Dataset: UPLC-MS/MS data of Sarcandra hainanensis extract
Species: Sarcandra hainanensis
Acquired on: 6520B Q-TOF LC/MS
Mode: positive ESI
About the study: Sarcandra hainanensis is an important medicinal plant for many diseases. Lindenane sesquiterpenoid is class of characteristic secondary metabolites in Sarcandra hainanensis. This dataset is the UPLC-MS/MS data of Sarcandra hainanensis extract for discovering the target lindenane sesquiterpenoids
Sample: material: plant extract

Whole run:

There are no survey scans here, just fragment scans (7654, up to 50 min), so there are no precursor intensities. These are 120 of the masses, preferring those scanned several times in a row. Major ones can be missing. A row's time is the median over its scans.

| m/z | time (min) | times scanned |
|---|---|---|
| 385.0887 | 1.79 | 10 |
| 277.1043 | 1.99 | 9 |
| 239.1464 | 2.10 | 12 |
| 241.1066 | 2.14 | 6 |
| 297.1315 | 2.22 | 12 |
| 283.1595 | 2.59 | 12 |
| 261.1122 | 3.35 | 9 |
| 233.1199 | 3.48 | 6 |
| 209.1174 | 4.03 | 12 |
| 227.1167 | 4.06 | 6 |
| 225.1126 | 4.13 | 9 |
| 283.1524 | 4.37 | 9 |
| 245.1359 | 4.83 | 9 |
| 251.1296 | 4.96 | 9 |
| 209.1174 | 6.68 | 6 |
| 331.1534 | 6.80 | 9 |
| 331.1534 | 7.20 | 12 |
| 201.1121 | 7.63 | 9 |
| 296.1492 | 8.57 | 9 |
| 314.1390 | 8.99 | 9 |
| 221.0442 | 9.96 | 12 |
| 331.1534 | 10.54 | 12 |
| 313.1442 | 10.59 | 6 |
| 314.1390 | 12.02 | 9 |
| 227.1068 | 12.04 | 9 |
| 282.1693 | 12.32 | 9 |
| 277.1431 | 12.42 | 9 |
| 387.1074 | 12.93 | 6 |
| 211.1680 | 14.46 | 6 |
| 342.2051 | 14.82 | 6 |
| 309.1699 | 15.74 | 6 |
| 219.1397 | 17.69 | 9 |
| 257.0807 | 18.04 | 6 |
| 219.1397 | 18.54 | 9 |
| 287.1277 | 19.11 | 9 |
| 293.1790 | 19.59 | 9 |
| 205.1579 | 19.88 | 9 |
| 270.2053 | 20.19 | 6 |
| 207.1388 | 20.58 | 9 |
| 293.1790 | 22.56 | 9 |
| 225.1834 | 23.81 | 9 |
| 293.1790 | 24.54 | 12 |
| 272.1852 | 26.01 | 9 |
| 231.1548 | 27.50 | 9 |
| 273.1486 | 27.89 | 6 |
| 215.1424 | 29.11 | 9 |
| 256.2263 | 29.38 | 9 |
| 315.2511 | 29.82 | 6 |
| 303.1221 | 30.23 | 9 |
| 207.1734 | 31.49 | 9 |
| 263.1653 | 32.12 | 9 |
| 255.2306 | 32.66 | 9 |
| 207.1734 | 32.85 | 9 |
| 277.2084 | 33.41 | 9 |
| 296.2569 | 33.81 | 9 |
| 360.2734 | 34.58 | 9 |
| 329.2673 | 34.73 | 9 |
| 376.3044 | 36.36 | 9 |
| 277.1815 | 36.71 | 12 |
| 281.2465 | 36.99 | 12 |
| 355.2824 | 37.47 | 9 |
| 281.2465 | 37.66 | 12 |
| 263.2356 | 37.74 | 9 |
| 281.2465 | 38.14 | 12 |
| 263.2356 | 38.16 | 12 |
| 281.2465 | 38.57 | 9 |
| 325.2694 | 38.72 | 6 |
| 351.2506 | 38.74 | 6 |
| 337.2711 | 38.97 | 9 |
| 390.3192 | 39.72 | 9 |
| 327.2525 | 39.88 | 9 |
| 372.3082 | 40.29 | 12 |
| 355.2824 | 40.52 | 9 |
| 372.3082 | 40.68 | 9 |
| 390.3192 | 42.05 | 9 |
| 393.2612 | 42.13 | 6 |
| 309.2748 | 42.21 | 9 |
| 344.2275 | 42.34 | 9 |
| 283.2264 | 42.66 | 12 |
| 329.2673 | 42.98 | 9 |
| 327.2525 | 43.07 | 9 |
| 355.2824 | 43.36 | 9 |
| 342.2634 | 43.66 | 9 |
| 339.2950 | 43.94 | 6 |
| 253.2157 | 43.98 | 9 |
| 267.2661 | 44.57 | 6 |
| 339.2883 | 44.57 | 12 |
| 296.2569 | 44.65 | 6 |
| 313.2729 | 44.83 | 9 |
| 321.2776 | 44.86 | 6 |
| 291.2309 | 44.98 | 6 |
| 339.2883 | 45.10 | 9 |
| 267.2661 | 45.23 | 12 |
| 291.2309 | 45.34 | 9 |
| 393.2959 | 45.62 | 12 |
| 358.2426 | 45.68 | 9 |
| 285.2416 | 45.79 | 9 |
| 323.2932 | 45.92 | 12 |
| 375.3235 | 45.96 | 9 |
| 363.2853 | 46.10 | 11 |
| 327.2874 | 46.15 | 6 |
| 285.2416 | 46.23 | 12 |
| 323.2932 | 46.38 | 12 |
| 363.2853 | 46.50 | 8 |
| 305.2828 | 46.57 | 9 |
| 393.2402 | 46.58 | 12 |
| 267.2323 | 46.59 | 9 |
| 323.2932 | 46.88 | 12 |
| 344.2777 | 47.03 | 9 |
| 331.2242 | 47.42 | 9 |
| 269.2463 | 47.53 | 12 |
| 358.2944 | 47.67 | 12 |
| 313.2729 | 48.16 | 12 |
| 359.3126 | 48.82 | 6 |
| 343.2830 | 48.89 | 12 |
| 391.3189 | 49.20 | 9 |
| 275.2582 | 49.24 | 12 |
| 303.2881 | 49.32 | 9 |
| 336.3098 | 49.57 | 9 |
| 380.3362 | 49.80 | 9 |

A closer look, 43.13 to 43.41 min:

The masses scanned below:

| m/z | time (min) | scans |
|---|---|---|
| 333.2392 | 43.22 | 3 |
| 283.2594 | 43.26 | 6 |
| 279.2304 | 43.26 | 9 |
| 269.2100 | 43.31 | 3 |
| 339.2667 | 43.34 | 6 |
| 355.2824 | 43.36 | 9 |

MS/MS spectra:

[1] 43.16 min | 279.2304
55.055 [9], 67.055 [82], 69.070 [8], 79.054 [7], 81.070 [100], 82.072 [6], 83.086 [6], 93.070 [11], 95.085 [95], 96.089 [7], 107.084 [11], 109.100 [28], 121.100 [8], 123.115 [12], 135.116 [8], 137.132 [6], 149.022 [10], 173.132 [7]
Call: Composition C18H31O2+; not identified further. Class: Fatty Acyls.

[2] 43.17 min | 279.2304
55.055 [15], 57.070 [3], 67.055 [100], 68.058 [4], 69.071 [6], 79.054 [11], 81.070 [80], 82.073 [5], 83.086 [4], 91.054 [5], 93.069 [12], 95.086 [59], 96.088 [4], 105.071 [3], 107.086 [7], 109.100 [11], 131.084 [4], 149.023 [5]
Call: Composition C18H31O2+; not identified further. Class: Fatty Acyls.

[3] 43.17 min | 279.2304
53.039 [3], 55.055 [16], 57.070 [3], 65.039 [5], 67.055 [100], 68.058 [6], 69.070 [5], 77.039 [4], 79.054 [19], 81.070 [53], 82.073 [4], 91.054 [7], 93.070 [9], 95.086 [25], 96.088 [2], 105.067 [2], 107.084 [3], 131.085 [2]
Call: Composition C18H31O2+; not identified further. Class: Fatty Acyls.

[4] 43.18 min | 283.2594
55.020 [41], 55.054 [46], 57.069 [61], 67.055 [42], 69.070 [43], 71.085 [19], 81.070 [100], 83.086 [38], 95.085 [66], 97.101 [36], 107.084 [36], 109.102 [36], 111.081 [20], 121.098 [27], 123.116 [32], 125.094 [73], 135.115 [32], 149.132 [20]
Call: C18H35O2+; most likely C18H34O2 as [M+H]+. No structure assigned.

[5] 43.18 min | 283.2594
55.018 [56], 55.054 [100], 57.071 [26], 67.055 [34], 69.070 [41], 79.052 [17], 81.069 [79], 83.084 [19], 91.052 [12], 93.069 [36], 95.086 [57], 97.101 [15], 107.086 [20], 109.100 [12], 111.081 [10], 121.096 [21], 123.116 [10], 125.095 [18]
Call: Composition C18H35O2+; not identified further. Class: Fatty Acyls.

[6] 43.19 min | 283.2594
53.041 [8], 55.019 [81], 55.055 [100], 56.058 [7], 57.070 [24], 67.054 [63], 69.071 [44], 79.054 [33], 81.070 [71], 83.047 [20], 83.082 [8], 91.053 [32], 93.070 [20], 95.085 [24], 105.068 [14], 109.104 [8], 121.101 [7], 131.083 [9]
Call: Composition C18H35O2+; not identified further. Class: Fatty Acyls.

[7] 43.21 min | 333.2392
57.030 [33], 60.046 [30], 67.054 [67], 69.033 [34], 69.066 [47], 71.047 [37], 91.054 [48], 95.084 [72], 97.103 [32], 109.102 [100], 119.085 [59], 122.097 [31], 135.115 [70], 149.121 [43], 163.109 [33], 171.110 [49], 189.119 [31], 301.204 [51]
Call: Tentative composition C21H33O3+.

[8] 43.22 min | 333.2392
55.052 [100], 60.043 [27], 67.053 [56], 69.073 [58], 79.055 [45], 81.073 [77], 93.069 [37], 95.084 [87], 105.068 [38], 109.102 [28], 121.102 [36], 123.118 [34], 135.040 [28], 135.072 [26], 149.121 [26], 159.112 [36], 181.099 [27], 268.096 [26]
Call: Tentative composition C21H33O3+. A better scan would help confirm this. Some main peaks are unassigned, so the spectrum may be mixed.

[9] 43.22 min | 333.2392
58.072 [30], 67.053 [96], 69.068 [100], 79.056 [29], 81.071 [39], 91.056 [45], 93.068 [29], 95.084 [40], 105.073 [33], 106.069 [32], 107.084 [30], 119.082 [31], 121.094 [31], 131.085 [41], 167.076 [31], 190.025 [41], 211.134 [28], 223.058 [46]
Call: Tentative composition C21H33O3+. Some main peaks are unassigned, so the spectrum may be mixed.

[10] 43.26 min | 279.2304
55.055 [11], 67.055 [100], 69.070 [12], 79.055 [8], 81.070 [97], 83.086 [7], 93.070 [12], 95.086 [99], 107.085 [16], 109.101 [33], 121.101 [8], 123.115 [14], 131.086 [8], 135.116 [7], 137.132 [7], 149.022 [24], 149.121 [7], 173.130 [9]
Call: Composition C18H31O2+; not identified further. Class: Fatty Acyls.

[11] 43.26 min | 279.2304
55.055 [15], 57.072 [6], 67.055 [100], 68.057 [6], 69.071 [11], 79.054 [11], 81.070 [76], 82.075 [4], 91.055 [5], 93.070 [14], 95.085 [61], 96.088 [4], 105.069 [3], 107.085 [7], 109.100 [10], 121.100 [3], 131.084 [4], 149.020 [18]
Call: C18H31O2+; most likely C18H30O2 as [M+H]+. No structure assigned. Class: Fatty Acyls.

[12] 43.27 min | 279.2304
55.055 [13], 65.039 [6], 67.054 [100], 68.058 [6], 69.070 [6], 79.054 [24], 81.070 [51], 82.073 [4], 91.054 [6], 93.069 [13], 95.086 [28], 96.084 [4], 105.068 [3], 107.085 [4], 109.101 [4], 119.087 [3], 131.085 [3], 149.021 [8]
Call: Composition C18H31O2+; not identified further. Class: Fatty Acyls.

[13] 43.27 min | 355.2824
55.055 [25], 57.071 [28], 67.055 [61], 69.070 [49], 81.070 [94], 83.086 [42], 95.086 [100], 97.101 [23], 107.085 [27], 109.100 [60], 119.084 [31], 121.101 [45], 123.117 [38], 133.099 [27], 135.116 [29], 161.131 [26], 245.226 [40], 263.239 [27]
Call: [M+H]+ of C21H38O4. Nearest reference: MG 18:2; the fit is partial. Double-bond position and branching are not determined. Belongs to monoacylglycerol.

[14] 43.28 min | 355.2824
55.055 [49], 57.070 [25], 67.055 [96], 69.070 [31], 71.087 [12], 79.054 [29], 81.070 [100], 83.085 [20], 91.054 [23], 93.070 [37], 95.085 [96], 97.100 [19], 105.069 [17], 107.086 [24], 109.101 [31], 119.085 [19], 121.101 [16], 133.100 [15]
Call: C21H38O4, [M+H]+: MG 18:2 or an isomer (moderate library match). (monoacylglycerol)

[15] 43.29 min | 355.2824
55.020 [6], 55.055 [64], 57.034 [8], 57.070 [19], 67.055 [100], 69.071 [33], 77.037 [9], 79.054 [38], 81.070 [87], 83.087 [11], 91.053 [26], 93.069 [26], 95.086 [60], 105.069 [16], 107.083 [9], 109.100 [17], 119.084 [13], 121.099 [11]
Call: C21H38O4, [M+H]+: MG 18:2 or an isomer (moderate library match). Belongs to monoacylglycerol.

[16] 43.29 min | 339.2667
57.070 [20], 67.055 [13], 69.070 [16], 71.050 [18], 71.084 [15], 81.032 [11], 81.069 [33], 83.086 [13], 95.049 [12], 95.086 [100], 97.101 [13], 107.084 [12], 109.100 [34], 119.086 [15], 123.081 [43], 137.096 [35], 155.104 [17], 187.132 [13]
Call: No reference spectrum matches. Formula candidates: C24H35O+ 0.78. By mass alone: 119.086 C9H11+, 95.086 C7H11+, 71.084 C5H11+, 69.070 C5H9+, 57.070 C4H9+.

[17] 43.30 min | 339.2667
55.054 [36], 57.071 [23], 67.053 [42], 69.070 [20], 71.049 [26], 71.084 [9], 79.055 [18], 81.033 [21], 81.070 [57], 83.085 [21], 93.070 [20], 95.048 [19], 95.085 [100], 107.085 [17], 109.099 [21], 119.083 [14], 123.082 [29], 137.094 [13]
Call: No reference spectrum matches. Formula candidates: C24H35O+ 0.72. By mass alone: 95.085 C7H11+, 83.085 C6H11+, 81.070 C6H9+, 57.071 C4H9+, 55.054 C4H7+.

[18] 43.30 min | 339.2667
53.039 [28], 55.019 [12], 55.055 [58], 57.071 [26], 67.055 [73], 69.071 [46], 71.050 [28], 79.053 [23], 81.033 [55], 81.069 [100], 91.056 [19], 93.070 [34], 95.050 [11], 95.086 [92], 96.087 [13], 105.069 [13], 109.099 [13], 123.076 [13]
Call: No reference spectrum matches. Formula candidates: C24H35O+ 0.77. By mass alone: 95.086 C7H11+, 93.070 C7H9+, 69.071 C5H9+, 67.055 C5H7+, 55.055 C4H7+.

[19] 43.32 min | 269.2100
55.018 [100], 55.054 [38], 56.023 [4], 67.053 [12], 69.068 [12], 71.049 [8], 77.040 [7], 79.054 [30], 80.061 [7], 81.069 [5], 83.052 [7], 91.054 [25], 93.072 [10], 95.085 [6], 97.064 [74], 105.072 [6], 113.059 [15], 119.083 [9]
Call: C16H29O3+; most likely C16H28O3 as [M+H]+. No structure assigned. A better scan would help confirm this.

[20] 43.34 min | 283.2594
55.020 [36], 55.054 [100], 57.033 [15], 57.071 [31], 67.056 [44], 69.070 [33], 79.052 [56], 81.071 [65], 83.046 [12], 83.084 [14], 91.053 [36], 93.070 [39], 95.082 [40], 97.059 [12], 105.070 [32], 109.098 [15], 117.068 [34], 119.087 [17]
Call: Composition C18H35O2+; not identified further. Class: Fatty Acyls.

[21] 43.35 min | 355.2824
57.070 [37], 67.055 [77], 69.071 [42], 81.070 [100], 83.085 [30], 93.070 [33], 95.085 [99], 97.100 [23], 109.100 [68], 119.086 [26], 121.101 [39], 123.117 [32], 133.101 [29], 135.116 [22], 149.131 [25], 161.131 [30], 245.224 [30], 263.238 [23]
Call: Tentative: MG 18:2 (C21H38O4, [M+H]+). Double-bond position and branching are not determined. Compound class: monoacylglycerol.

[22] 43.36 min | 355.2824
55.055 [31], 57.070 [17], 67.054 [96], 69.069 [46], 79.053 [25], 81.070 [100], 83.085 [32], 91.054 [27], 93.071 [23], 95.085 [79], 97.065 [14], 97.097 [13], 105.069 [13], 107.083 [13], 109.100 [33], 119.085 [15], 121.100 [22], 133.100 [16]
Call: Tentative: MG 18:2 (C21H38O4, [M+H]+). Belongs to monoacylglycerol.

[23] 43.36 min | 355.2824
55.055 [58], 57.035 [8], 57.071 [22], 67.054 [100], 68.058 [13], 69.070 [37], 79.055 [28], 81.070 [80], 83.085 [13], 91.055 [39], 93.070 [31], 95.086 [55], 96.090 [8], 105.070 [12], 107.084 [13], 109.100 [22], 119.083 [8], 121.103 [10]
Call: [M+H]+ of C21H38O4. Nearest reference: MG 18:2; the fit is partial. Class: monoacylglycerol.

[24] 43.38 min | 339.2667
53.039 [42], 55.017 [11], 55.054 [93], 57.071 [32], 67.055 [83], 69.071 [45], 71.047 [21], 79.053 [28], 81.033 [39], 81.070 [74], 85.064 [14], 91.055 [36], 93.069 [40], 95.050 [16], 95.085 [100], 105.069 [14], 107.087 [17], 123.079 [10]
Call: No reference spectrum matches. Formula candidates: C24H35O+ 0.80; C21H39OS+ 0.09. By mass alone: 81.070 C6H9+, 69.071 C5H9+, 67.055 C5H7+, 55.054 C4H7+, 53.039 C4H5+.

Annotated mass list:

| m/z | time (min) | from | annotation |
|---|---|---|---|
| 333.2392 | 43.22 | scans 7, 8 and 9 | tentatively C21H33O3+ |
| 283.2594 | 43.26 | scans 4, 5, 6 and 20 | probably C18H34O2 [M+H]+ |
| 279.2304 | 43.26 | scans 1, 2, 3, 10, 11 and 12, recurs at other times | probably C18H30O2 [M+H]+ (perhaps background, or a peak's tail) |
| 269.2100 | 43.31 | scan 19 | probably C16H28O3 [M+H]+ |
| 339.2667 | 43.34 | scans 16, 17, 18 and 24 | unknown |
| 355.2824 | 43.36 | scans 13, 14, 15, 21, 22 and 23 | tentatively MG 18:2 or an isomer, C21H38O4 [M+H]+ |